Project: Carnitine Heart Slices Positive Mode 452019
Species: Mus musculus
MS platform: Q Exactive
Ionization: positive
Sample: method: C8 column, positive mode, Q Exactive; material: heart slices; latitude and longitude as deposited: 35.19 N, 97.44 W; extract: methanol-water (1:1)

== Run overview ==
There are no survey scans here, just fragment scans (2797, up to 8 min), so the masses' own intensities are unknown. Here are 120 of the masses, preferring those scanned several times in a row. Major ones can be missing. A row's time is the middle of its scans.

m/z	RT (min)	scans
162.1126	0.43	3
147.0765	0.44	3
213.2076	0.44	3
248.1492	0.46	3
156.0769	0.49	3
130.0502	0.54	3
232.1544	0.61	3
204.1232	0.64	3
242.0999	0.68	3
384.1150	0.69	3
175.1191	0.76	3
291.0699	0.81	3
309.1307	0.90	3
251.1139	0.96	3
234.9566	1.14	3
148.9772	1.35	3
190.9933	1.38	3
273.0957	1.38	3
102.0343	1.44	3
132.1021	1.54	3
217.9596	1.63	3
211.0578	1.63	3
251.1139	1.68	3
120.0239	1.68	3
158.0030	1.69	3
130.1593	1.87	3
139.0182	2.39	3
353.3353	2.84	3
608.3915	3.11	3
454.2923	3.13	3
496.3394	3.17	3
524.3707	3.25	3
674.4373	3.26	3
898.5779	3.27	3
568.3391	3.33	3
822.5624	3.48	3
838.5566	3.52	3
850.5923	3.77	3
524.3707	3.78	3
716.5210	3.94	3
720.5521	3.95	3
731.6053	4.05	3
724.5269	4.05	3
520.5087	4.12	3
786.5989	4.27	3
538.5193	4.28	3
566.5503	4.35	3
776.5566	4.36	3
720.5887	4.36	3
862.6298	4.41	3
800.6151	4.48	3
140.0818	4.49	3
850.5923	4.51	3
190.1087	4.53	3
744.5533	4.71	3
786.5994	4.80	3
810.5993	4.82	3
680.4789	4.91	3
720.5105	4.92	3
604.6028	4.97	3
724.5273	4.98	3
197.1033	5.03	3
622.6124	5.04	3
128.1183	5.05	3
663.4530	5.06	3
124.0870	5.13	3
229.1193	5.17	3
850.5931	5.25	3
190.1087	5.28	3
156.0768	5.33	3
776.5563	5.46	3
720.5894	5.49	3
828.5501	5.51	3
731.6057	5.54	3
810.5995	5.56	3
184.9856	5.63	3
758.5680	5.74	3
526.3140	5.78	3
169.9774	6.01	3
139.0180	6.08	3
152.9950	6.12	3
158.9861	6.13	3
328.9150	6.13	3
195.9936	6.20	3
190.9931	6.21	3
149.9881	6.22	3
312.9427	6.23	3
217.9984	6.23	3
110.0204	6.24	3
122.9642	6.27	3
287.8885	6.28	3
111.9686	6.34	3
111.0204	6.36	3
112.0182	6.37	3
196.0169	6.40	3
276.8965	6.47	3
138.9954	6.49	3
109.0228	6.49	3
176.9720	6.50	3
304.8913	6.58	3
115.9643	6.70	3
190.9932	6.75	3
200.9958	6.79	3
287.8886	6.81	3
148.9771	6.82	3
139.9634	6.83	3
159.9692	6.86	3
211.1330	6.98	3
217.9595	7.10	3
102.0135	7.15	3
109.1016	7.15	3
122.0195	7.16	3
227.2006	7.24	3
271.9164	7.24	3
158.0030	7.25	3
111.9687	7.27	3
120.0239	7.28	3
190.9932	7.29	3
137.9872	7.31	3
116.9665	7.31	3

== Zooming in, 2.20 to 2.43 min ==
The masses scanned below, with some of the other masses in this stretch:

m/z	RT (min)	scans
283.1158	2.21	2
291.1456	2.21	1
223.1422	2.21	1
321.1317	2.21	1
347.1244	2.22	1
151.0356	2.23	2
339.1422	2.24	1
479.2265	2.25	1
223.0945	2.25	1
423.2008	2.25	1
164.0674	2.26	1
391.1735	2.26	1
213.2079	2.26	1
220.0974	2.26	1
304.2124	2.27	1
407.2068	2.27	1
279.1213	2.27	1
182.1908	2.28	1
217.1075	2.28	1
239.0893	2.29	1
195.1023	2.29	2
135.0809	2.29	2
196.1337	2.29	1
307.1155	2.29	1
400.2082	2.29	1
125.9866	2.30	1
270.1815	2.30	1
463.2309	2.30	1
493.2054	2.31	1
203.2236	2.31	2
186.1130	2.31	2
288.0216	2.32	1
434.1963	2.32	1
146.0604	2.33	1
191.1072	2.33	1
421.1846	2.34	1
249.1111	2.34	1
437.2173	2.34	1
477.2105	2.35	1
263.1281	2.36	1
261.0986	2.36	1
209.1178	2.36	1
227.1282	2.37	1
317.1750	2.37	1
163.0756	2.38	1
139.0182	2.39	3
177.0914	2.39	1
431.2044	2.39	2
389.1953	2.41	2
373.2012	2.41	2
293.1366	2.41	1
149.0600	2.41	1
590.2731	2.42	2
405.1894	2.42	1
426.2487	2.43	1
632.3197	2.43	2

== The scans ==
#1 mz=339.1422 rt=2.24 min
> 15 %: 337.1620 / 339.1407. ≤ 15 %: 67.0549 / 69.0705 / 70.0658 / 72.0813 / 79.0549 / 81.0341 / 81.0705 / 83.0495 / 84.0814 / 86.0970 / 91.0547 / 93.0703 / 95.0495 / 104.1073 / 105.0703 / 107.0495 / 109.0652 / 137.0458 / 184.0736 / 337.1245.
Low-mass fragments fit 109.0652 C7H9O+, 107.0495 C7H7O+, 105.0703 C8H9+, 104.1073 C5H14NO+, 95.0495 C6H7O+, 93.0703 C7H9+, 91.0547 C7H7+, 86.0970 C5H12N+, 84.0814 C5H10N+, 83.0495 C5H7O+, 81.0705 C6H9+, 81.0341 C5H5O+, 79.0549 C6H7+, 72.0813 C4H10N+, 70.0658 C4H8N+, 69.0705 C5H9+, 67.0549 C5H7+. Possible markers: 104.1073 (choline), 91.0547 (benzyl or tropylium), 84.0814 (lysine or pipecolate immonium). No confident formula. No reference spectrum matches.

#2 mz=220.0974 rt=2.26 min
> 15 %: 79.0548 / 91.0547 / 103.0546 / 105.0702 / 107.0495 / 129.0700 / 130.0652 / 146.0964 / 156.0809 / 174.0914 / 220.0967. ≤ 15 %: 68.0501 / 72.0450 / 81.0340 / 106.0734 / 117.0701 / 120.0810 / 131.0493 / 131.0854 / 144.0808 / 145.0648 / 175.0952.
The ion is C12H14NO3+. Likely class: Carboxylic acids and derivatives.
Annotated peaks: m/z 68.0501 C4H6N+ | m/z 72.0450 C3H6NO+ | m/z 79.0548 C6H7+ | m/z 81.0340 C5H5O+ | m/z 91.0547 C7H7+ | m/z 103.0546 C8H7+ | m/z 105.0702 C8H9+ | m/z 107.0495 C7H7O+ | m/z 117.0701 C9H9+ | m/z 120.0810 C8H10N+ | m/z 129.0700 C10H9+ (C2H5NO3 lost) | m/z 130.0652 C9H8N+ (C3H6O3 lost) | m/z 131.0493 C9H7O+ (C3H7NO2 lost) | m/z 131.0854 C10H11+ (C2H3NO3 lost) | m/z 144.0808 C10H10N+ (C2H4O3 lost) | m/z 146.0964 C10H12N+ (C2H2O3 lost) | m/z 156.0809 C11H10N+ (CH2O2 + H2O lost) | m/z 174.0914 C11H12NO+ (CH2O2 lost) | m/z 220.0967 C12H14NO3+ precursor

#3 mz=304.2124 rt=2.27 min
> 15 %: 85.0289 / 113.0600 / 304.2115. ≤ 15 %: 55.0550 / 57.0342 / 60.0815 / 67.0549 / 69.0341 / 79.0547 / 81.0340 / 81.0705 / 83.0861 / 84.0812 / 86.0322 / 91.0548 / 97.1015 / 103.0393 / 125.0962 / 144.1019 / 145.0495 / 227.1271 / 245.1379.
Lipid: CAR 8:0;O (C15H29NO5, [M+H]+).
Annotated peaks: m/z 55.0550 C4H7+ | m/z 60.0815 C3H10N+ | m/z 85.0289 C4H5O2+ | m/z 113.0600 C6H9O2+ | m/z 145.0495 C6H9O4+ | m/z 304.2115 C15H30NO5+ precursor

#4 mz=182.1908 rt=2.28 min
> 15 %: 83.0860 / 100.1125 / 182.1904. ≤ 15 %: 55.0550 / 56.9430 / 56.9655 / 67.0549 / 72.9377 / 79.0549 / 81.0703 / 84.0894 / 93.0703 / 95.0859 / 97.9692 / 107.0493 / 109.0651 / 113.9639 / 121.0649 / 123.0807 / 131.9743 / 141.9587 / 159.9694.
The ion is C12H24N+. Likely class: Organonitrogen compounds.
Annotated peaks: m/z 55.0550 C4H7+ | m/z 67.0549 C5H7+ | m/z 79.0549 C6H7+ | m/z 81.0703 C6H9+ | m/z 83.0860 C6H11+ (C6H13N lost) | m/z 93.0703 C7H9+ | m/z 95.0859 C7H11+ (C5H13N lost) | m/z 100.1125 C6H14N+ (C6H10 lost) | m/z 182.1904 C12H24N+ precursor

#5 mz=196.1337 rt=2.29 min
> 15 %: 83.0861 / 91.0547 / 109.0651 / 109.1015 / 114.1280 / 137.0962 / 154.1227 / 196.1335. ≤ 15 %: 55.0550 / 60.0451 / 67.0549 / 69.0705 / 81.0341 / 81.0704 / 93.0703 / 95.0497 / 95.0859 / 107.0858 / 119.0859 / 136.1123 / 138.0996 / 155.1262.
The ion is C11H18NO2+.
Annotated peaks: m/z 55.0550 C4H7+ | m/z 60.0451 C2H6NO+ | m/z 67.0549 C5H7+ | m/z 81.0341 C5H5O+ | m/z 81.0704 C6H9+ | m/z 83.0861 C6H11+ | m/z 91.0547 C7H7+ | m/z 93.0703 C7H9+ | m/z 109.0651 C7H9O+ (C4H9NO lost) | m/z 109.1015 C8H13+ (C3H5NO2 lost) | m/z 114.1280 C7H16N+ (C4H2O2 lost) | m/z 119.0859 C9H11+ (C2H7NO2 lost) | m/z 136.1123 C9H14N+ (C2H4O2 lost) | m/z 137.0962 C9H13O+ (C2H5NO lost) | m/z 154.1227 C9H16NO+ (C2H2O lost) | m/z 196.1335 C11H18NO2+ precursor

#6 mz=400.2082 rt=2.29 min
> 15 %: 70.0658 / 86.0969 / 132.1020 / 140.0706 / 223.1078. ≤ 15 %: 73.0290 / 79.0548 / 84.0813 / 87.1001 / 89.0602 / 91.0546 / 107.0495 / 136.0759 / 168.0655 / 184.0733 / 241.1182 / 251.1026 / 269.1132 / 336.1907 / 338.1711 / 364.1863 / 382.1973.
Low-mass fragments fit 136.0759 C8H10NO+, 91.0546 C7H7+, 89.0602 C4H9O2+, 86.0969 C5H12N+, 84.0813 C5H10N+, 73.0290 C3H5O2+, 70.0658 C4H8N+. Possible markers: 70.0658 (proline immonium). Tentative formulas, best first: C18H30N3O7+ 0.29. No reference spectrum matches.

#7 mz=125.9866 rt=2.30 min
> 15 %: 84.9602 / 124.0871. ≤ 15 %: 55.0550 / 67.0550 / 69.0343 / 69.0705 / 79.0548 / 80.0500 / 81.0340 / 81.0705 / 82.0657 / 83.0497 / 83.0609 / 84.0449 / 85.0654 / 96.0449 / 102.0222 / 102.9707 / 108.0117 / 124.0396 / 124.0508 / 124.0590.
No confident formula. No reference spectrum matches.

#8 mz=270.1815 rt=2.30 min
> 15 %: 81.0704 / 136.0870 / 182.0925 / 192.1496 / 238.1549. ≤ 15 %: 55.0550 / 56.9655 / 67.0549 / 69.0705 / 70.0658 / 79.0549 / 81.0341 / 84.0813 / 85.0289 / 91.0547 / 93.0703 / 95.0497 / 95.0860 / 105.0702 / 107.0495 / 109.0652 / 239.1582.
Low-mass fragments fit 136.0870 C7H10N3+, 109.0652 C7H9O+, 107.0495 C7H7O+, 105.0702 C8H9+, 95.0860 C7H11+, 95.0497 C6H7O+, 93.0703 C7H9+, 91.0547 C7H7+, 85.0289 C4H5O2+, 84.0813 C5H10N+, 81.0704 C6H9+, 81.0341 C5H5O+, 79.0549 C6H7+, 70.0658 C4H8N+, 69.0705 C5H9+, 67.0549 C5H7+, 55.0550 C4H7+. Tentative formulas, best first: C13H24N3O3+ 0.11. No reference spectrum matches.

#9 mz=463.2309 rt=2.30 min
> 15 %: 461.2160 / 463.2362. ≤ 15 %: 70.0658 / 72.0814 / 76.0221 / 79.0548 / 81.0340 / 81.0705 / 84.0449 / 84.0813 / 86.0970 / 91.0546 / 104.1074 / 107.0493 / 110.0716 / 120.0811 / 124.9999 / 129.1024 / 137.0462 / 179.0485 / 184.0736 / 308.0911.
Low-mass fragments fit 137.0462 C5H5N4O+, 120.0811 C8H10N+, 110.0716 C5H8N3+, 107.0493 C7H7O+, 104.1074 C5H14NO+, 91.0546 C7H7+, 86.0970 C5H12N+, 84.0813 C5H10N+, 84.0449 C4H6NO+, 81.0705 C6H9+, 81.0340 C5H5O+, 79.0548 C6H7+, 72.0814 C4H10N+, 70.0658 C4H8N+. Possible markers: 104.1074 (choline), 84.0813 (lysine or pipecolate immonium), 70.0658 (proline immonium). No confident formula. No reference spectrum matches.

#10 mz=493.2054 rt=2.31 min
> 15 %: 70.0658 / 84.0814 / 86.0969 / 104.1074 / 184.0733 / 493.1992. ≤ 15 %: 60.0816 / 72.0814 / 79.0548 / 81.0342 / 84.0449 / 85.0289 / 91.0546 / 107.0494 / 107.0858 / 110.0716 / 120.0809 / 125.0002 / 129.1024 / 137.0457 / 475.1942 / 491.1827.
Low-mass fragments fit 120.0809 C8H10N+, 110.0716 C5H8N3+, 107.0858 C8H11+, 107.0494 C7H7O+, 104.1074 C5H14NO+, 91.0546 C7H7+, 86.0969 C5H12N+, 85.0289 C4H5O2+, 84.0814 C5H10N+, 84.0449 C4H6NO+, 81.0342 C5H5O+, 79.0548 C6H7+, 72.0814 C4H10N+, 70.0658 C4H8N+, 60.0816 C3H10N+. Possible markers: 110.0716 (histidine immonium), 104.1074 (choline), 91.0546 (benzyl or tropylium). Tentative formulas, best first: C19H34N4O9P+ 0.27; C24H30N4NaO6+ 0.09. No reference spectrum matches.

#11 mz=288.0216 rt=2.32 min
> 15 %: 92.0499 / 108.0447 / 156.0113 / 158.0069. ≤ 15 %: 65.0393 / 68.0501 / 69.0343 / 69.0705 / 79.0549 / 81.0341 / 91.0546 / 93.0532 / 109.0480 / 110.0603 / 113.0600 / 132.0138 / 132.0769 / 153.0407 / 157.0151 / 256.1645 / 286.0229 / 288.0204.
Low-mass fragments fit 108.0447 C6H6NO+, 68.0501 C4H6N+, 65.0393 C5H5+. No confident formula. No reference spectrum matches.

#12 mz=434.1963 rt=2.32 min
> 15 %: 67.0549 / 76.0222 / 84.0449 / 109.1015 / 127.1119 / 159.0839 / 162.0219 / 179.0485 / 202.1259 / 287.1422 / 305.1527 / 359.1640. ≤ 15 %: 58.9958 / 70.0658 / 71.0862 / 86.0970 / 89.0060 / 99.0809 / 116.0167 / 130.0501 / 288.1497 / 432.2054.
C18H32N3O7S+; most likely C18H31N3O7S as [M+H]+. No structure assigned. Likely class: Carboxylic acids and derivatives.
Possible structures for C18H31N3O7S [M+H]+ (probability): CCCCCC(=O)CCSCC(NC(=O)CCC(N)C(=O)O)C(=O)NCC(=O)O (in silico) 21% | none of these 79%
Annotated peaks: m/z 58.9958 C2H3S+ | m/z 67.0549 C5H7+ | m/z 70.0658 C4H8N+ | m/z 71.0862 C5H11+ | m/z 76.0222 C2H6NS+ | m/z 84.0449 C4H6NO+ | m/z 86.0970 C5H12N+ | m/z 89.0060 C3H5OS+ | m/z 99.0809 C6H11O+ | m/z 109.1015 C8H13+ | m/z 116.0167 C4H6NOS+ | m/z 127.1119 C8H15O+ | m/z 130.0501 C5H8NO3+ | m/z 159.0839 C8H15OS+ | m/z 162.0219 C5H8NO3S+ | m/z 202.1259 C10H20NOS+ | m/z 287.1422 C13H23N2O3S+ | m/z 305.1527 C13H25N2O4S+ | m/z 359.1640 C16H27N2O5S+ (C2H5NO2 lost)

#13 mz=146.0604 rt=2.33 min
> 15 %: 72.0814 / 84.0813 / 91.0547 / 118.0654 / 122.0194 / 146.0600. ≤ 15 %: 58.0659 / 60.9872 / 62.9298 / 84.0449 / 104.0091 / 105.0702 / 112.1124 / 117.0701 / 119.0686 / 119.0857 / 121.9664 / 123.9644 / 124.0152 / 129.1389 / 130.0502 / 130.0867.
The ion is C9H8NO+. A better scan would help confirm this.

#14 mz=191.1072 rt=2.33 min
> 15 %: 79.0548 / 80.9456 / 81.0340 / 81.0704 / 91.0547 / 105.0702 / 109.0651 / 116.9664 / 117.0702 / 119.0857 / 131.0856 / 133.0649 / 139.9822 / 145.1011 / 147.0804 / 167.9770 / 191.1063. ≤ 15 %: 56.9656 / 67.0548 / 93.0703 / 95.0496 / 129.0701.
Best ion formula, uncertain: C12H15O2+.
Annotated peaks: m/z 67.0548 C5H7+ | m/z 79.0548 C6H7+ | m/z 81.0340 C5H5O+ | m/z 81.0704 C6H9+ | m/z 91.0547 C7H7+ | m/z 93.0703 C7H9+ (C5H6O2 lost) | m/z 95.0496 C6H7O+ (C6H8O lost) | m/z 105.0702 C8H9+ (C4H6O2 lost) | m/z 109.0651 C7H9O+ (C5H6O lost) | m/z 117.0702 C9H9+ (C3H6O2 lost) | m/z 119.0857 C9H11+ (C3H4O2 lost) | m/z 129.0701 C10H9+ (C2H6O2 lost) | m/z 131.0856 C10H11+ (C2H4O2 lost) | m/z 133.0649 C9H9O+ (C3H6O lost) | m/z 145.1011 C11H13+ (CH2O2 lost) | m/z 147.0804 C10H11O+ (C2H4O lost) | m/z 191.1063 C12H15O2+ precursor

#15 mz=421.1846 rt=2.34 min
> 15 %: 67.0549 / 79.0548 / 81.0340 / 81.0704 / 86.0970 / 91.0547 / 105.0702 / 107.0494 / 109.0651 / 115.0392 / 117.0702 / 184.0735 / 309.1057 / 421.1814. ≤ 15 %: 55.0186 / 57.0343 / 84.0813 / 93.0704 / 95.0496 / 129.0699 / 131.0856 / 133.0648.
Low-mass fragments fit 131.0856 C10H11+, 129.0699 C10H9+, 117.0702 C9H9+, 115.0392 C5H7O3+, 109.0651 C7H9O+, 107.0494 C7H7O+, 105.0702 C8H9+, 95.0496 C6H7O+, 93.0704 C7H9+, 91.0547 C7H7+, 86.0970 C5H12N+, 84.0813 C5H10N+, 81.0704 C6H9+, 81.0340 C5H5O+, 79.0548 C6H7+, 67.0549 C5H7+, 57.0343 C3H5O+, 55.0186 C3H3O+. Possible markers: 91.0547 (benzyl or tropylium), 84.0813 (lysine or pipecolate immonium). No confident formula. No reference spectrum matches.

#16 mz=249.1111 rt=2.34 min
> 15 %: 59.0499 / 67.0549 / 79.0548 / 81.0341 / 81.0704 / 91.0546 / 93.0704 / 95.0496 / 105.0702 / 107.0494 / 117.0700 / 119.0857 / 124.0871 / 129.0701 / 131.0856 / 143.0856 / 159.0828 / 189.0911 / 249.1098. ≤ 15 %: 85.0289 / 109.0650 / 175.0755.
Best ion formula, uncertain: C12H18NaO4+.
Annotated peaks: m/z 59.0499 C3H7O+ | m/z 67.0549 C5H7+ | m/z 79.0548 C6H7+ | m/z 81.0341 C5H5O+ | m/z 81.0704 C6H9+ | m/z 85.0289 C4H5O2+ | m/z 91.0546 C7H7+ | m/z 93.0704 C7H9+ | m/z 95.0496 C6H7O+ | m/z 105.0702 C8H9+ | m/z 107.0494 C7H7O+ | m/z 109.0650 C7H9O+ | m/z 117.0700 C9H9+ | m/z 119.0857 C9H11+ | m/z 129.0701 C10H9+ | m/z 131.0856 C10H11+ | m/z 143.0856 C11H11+ | m/z 175.0755 C11H11O2+ | m/z 189.0911 C12H13O2+ | m/z 249.1098 C12H18NaO4+ precursor

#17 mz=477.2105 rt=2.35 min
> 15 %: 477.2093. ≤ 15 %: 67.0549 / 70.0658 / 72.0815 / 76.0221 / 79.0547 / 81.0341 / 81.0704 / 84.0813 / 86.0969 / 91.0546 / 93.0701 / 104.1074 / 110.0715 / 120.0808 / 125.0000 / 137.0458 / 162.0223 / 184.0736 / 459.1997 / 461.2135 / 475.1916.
Low-mass fragments fit 120.0808 C8H10N+, 110.0715 C5H8N3+, 104.1074 C5H14NO+, 93.0701 C7H9+, 91.0546 C7H7+, 86.0969 C5H12N+, 84.0813 C5H10N+, 81.0704 C6H9+, 81.0341 C5H5O+, 79.0547 C6H7+, 72.0815 C4H10N+, 70.0658 C4H8N+, 67.0549 C5H7+. Possible markers: 120.0808 (phenylalanine immonium), 110.0715 (histidine immonium), 104.1074 (choline). No confident formula. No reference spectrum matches.

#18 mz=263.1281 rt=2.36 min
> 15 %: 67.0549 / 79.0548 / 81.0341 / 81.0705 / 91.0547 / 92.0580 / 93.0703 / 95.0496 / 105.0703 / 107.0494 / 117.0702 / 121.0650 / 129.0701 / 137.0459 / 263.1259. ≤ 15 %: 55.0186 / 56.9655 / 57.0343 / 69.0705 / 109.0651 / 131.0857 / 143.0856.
The ion is C15H19O4+.
Annotated peaks: m/z 55.0186 C3H3O+ | m/z 57.0343 C3H5O+ | m/z 67.0549 C5H7+ | m/z 69.0705 C5H9+ | m/z 79.0548 C6H7+ | m/z 81.0341 C5H5O+ | m/z 81.0705 C6H9+ | m/z 91.0547 C7H7+ | m/z 93.0703 C7H9+ | m/z 95.0496 C6H7O+ | m/z 105.0703 C8H9+ | m/z 107.0494 C7H7O+ | m/z 109.0651 C7H9O+ | m/z 117.0702 C9H9+ | m/z 121.0650 C8H9O+ | m/z 129.0701 C10H9+ | m/z 131.0857 C10H11+ | m/z 143.0856 C11H11+ | m/z 263.1259 C15H19O4+ precursor

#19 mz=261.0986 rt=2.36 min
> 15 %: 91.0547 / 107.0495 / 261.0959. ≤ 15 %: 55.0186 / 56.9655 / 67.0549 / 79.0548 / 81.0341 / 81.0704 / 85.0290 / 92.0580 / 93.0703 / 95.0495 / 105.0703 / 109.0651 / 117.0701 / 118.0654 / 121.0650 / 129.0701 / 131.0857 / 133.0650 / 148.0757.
[M+H]+ of C12H12N4O3: Benznidazole, O=C(Cn1ccnc1[N+](=O)[O-])NCc1ccccc1. Likely class: Allyl-type 1,3-dipolar organic compounds.
Possible structures for C12H12N4O3 [M+H]+ (probability): Benznidazole, O=C(Cn1ccnc1[N+](=O)[O-])NCc1ccccc1 98% | none of these 2%
Annotated peaks: m/z 55.0186 C3H3O+ | m/z 67.0549 C5H7+ | m/z 79.0548 C6H7+ | m/z 81.0341 C5H5O+ | m/z 81.0704 C6H9+ | m/z 85.0290 C4H5O2+ | m/z 91.0547 C7H7+ benzyl/tropylium | m/z 93.0703 C7H9+ | m/z 95.0495 C6H7O+ | m/z 105.0703 C8H9+ | m/z 107.0495 C7H7O+ | m/z 109.0651 C7H9O+ | m/z 117.0701 C9H9+ | m/z 118.0654 C8H8N+ | m/z 121.0650 C8H9O+ | m/z 129.0701 C10H9+ | m/z 131.0857 C10H11+ | m/z 133.0650 C9H9O+ | m/z 148.0757 C9H10NO+

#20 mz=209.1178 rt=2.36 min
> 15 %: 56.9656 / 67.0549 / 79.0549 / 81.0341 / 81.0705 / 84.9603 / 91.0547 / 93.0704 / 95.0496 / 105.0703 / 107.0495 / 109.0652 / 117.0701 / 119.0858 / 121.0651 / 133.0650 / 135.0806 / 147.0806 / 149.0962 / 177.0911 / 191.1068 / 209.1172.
Best ion formula, uncertain: C12H17O3+. A better scan would help confirm this.
Annotated peaks: m/z 67.0549 C5H7+ | m/z 79.0549 C6H7+ | m/z 81.0341 C5H5O+ | m/z 81.0705 C6H9+ | m/z 91.0547 C7H7+ | m/z 93.0704 C7H9+ | m/z 95.0496 C6H7O+ | m/z 105.0703 C8H9+ | m/z 107.0495 C7H7O+ | m/z 109.0652 C7H9O+ | m/z 117.0701 C9H9+ (C3H8O3 lost) | m/z 119.0858 C9H11+ (C3H6O3 lost) | m/z 121.0651 C8H9O+ (C4H8O2 lost) | m/z 133.0650 C9H9O+ (C3H8O2 lost) | m/z 135.0806 C9H11O+ (C3H6O2 lost) | m/z 147.0806 C10H11O+ (C2H6O2 lost) | m/z 149.0962 C10H13O+ (C2H4O2 lost) | m/z 177.0911 C11H13O2+ (CH4O lost) | m/z 191.1068 C12H15O2+ (H2O lost) | m/z 209.1172 C12H17O3+ precursor

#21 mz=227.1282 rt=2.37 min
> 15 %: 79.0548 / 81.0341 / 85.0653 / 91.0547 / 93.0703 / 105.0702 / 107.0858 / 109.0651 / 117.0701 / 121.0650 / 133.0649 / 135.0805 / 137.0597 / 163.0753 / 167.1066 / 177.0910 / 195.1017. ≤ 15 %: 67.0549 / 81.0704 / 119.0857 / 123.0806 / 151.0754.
C12H19O4+; most likely C12H18O4 as [M+H]+. No structure assigned.
Possible structures for C12H18O4 [M+H]+ (probability): dimethyl (2E,8E)-deca-2,8-dienedioate, COC(=O)C=CCCCCC=CC(=O)OC 12% | C=C(C=O)C1CCC2C(OC)OC(OC)C12 4% | COC(=O)C1=COC(OC)C2C(C)CCC12 3% | none of these 81%
Annotated peaks: m/z 67.0549 C5H7+ | m/z 79.0548 C6H7+ | m/z 81.0341 C5H5O+ | m/z 81.0704 C6H9+ | m/z 85.0653 C5H9O+ | m/z 91.0547 C7H7+ | m/z 93.0703 C7H9+ | m/z 105.0702 C8H9+ | m/z 107.0858 C8H11+ | m/z 109.0651 C7H9O+ | m/z 117.0701 C9H9+ | m/z 119.0857 C9H11+ | m/z 121.0650 C8H9O+ | m/z 123.0806 C8H11O+ | m/z 133.0649 C9H9O+ | m/z 135.0805 C9H11O+ (C3H8O3 lost) | m/z 137.0597 C8H9O2+ (C4H10O2 lost) | m/z 151.0754 C9H11O2+ (C3H8O2 lost) | m/z 163.0753 C10H11O2+ | m/z 167.1066 C10H15O2+ (C2H4O2 lost) | m/z 177.0910 C11H13O2+ | m/z 195.1017 C11H15O3+ (CH4O lost)

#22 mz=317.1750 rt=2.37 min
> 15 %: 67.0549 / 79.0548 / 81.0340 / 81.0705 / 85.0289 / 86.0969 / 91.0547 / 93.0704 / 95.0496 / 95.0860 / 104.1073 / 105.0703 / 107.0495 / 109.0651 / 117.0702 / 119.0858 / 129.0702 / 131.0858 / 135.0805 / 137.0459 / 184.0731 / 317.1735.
Low-mass fragments fit 131.0858 C10H11+, 129.0702 C10H9+, 119.0858 C9H11+, 117.0702 C9H9+, 109.0651 C7H9O+, 107.0495 C7H7O+, 105.0703 C8H9+, 104.1073 C5H14NO+, 95.0860 C7H11+, 95.0496 C6H7O+, 93.0704 C7H9+, 91.0547 C7H7+, 86.0969 C5H12N+, 85.0289 C4H5O2+, 81.0705 C6H9+, 81.0340 C5H5O+, 79.0548 C6H7+, 67.0549 C5H7+. Possible markers: 104.1073 (choline), 91.0547 (benzyl or tropylium). No confident formula. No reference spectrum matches.

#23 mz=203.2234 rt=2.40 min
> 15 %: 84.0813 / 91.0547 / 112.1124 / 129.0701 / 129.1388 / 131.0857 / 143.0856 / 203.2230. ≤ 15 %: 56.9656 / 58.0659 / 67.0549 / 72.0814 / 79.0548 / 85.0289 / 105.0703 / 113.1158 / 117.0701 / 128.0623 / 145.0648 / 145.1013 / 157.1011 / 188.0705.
Best ion formula, uncertain: C10H27N4+.

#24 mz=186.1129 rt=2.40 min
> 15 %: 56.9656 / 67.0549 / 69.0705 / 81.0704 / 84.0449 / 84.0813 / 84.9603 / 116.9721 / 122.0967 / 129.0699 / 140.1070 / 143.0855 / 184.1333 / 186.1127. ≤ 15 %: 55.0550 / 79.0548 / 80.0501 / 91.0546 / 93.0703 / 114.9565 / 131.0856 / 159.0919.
C9H16NO3+; most likely C9H15NO3 as [M+H]+. No structure assigned.
Annotated peaks: m/z 55.0550 C4H7+ | m/z 67.0549 C5H7+ | m/z 69.0705 C5H9+ | m/z 79.0548 C6H7+ | m/z 80.0501 C5H6N+ | m/z 81.0704 C6H9+ | m/z 84.0449 C4H6NO+ | m/z 84.0813 C5H10N+ | m/z 91.0546 C7H7+ | m/z 93.0703 C7H9+ (C2H7NO3 lost) | m/z 122.0967 C8H12N+ (CH2O2 + H2O lost) | m/z 140.1070 C8H14NO+ (CH2O2 lost) | m/z 186.1127 C9H16NO3+ precursor

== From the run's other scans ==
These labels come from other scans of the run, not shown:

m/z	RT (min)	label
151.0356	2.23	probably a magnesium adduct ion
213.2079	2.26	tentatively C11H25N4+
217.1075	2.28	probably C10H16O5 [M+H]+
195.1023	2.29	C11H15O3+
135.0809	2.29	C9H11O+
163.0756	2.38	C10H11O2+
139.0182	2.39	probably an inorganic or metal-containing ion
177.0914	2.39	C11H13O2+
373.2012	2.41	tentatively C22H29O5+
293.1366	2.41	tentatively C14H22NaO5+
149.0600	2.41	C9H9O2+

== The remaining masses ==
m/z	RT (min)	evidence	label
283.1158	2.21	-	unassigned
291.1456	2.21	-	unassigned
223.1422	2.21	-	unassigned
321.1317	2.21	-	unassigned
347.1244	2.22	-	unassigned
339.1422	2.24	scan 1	unassigned
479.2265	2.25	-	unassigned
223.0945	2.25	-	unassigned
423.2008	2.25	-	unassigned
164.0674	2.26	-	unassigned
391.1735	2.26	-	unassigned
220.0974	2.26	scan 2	C12H14NO3+
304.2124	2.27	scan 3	CAR 8:0;O, C15H29NO5 [M+H]+
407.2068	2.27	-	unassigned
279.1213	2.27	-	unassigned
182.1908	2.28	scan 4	C12H24N+
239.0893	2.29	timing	probably [M+Na]+ of the molecule that gives 217.1075 (C10H16O5)
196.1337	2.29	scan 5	C11H18NO2+
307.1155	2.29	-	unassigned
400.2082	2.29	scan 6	unassigned
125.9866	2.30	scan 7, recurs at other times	unassigned (perhaps background, or a peak's tail)
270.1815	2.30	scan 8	unassigned
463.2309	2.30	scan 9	unassigned
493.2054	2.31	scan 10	unassigned
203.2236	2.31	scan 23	tentatively C10H27N4+
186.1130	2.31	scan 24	probably C9H15NO3 [M+H]+
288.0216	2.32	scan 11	unassigned
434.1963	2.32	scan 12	probably C18H31N3O7S [M+H]+
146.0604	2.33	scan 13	probably C9H8NO+
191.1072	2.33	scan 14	tentatively C12H15O2+
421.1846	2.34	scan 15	unassigned
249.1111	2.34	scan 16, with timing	probably [M+Na]+ of the molecule that gives 227.1282 (C12H18O4)
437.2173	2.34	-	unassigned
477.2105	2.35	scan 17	unassigned
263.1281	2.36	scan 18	C15H19O4+
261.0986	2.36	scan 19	Benznidazole, C12H12N4O3 [M+H]+
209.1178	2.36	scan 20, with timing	probably [M+H-H2O]+ of the molecule that gives 227.1282 (C12H18O4)
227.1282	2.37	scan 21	probably C12H18O4 [M+H]+
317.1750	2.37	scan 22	unassigned
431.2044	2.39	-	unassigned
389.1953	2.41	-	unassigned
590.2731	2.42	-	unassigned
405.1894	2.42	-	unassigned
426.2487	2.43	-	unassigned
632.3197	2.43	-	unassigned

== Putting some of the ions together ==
- At 2.28 min, 2 masses probably come from one molecule, C10H16O5: 217.1075 [M+H]+ and 239.0893 [M+Na]+.
- At 2.37 min, 3 masses probably come from one molecule, C12H18O4: 227.1282 [M+H]+, 249.1111 [M+Na]+ and 209.1178 [M+H-H2O]+.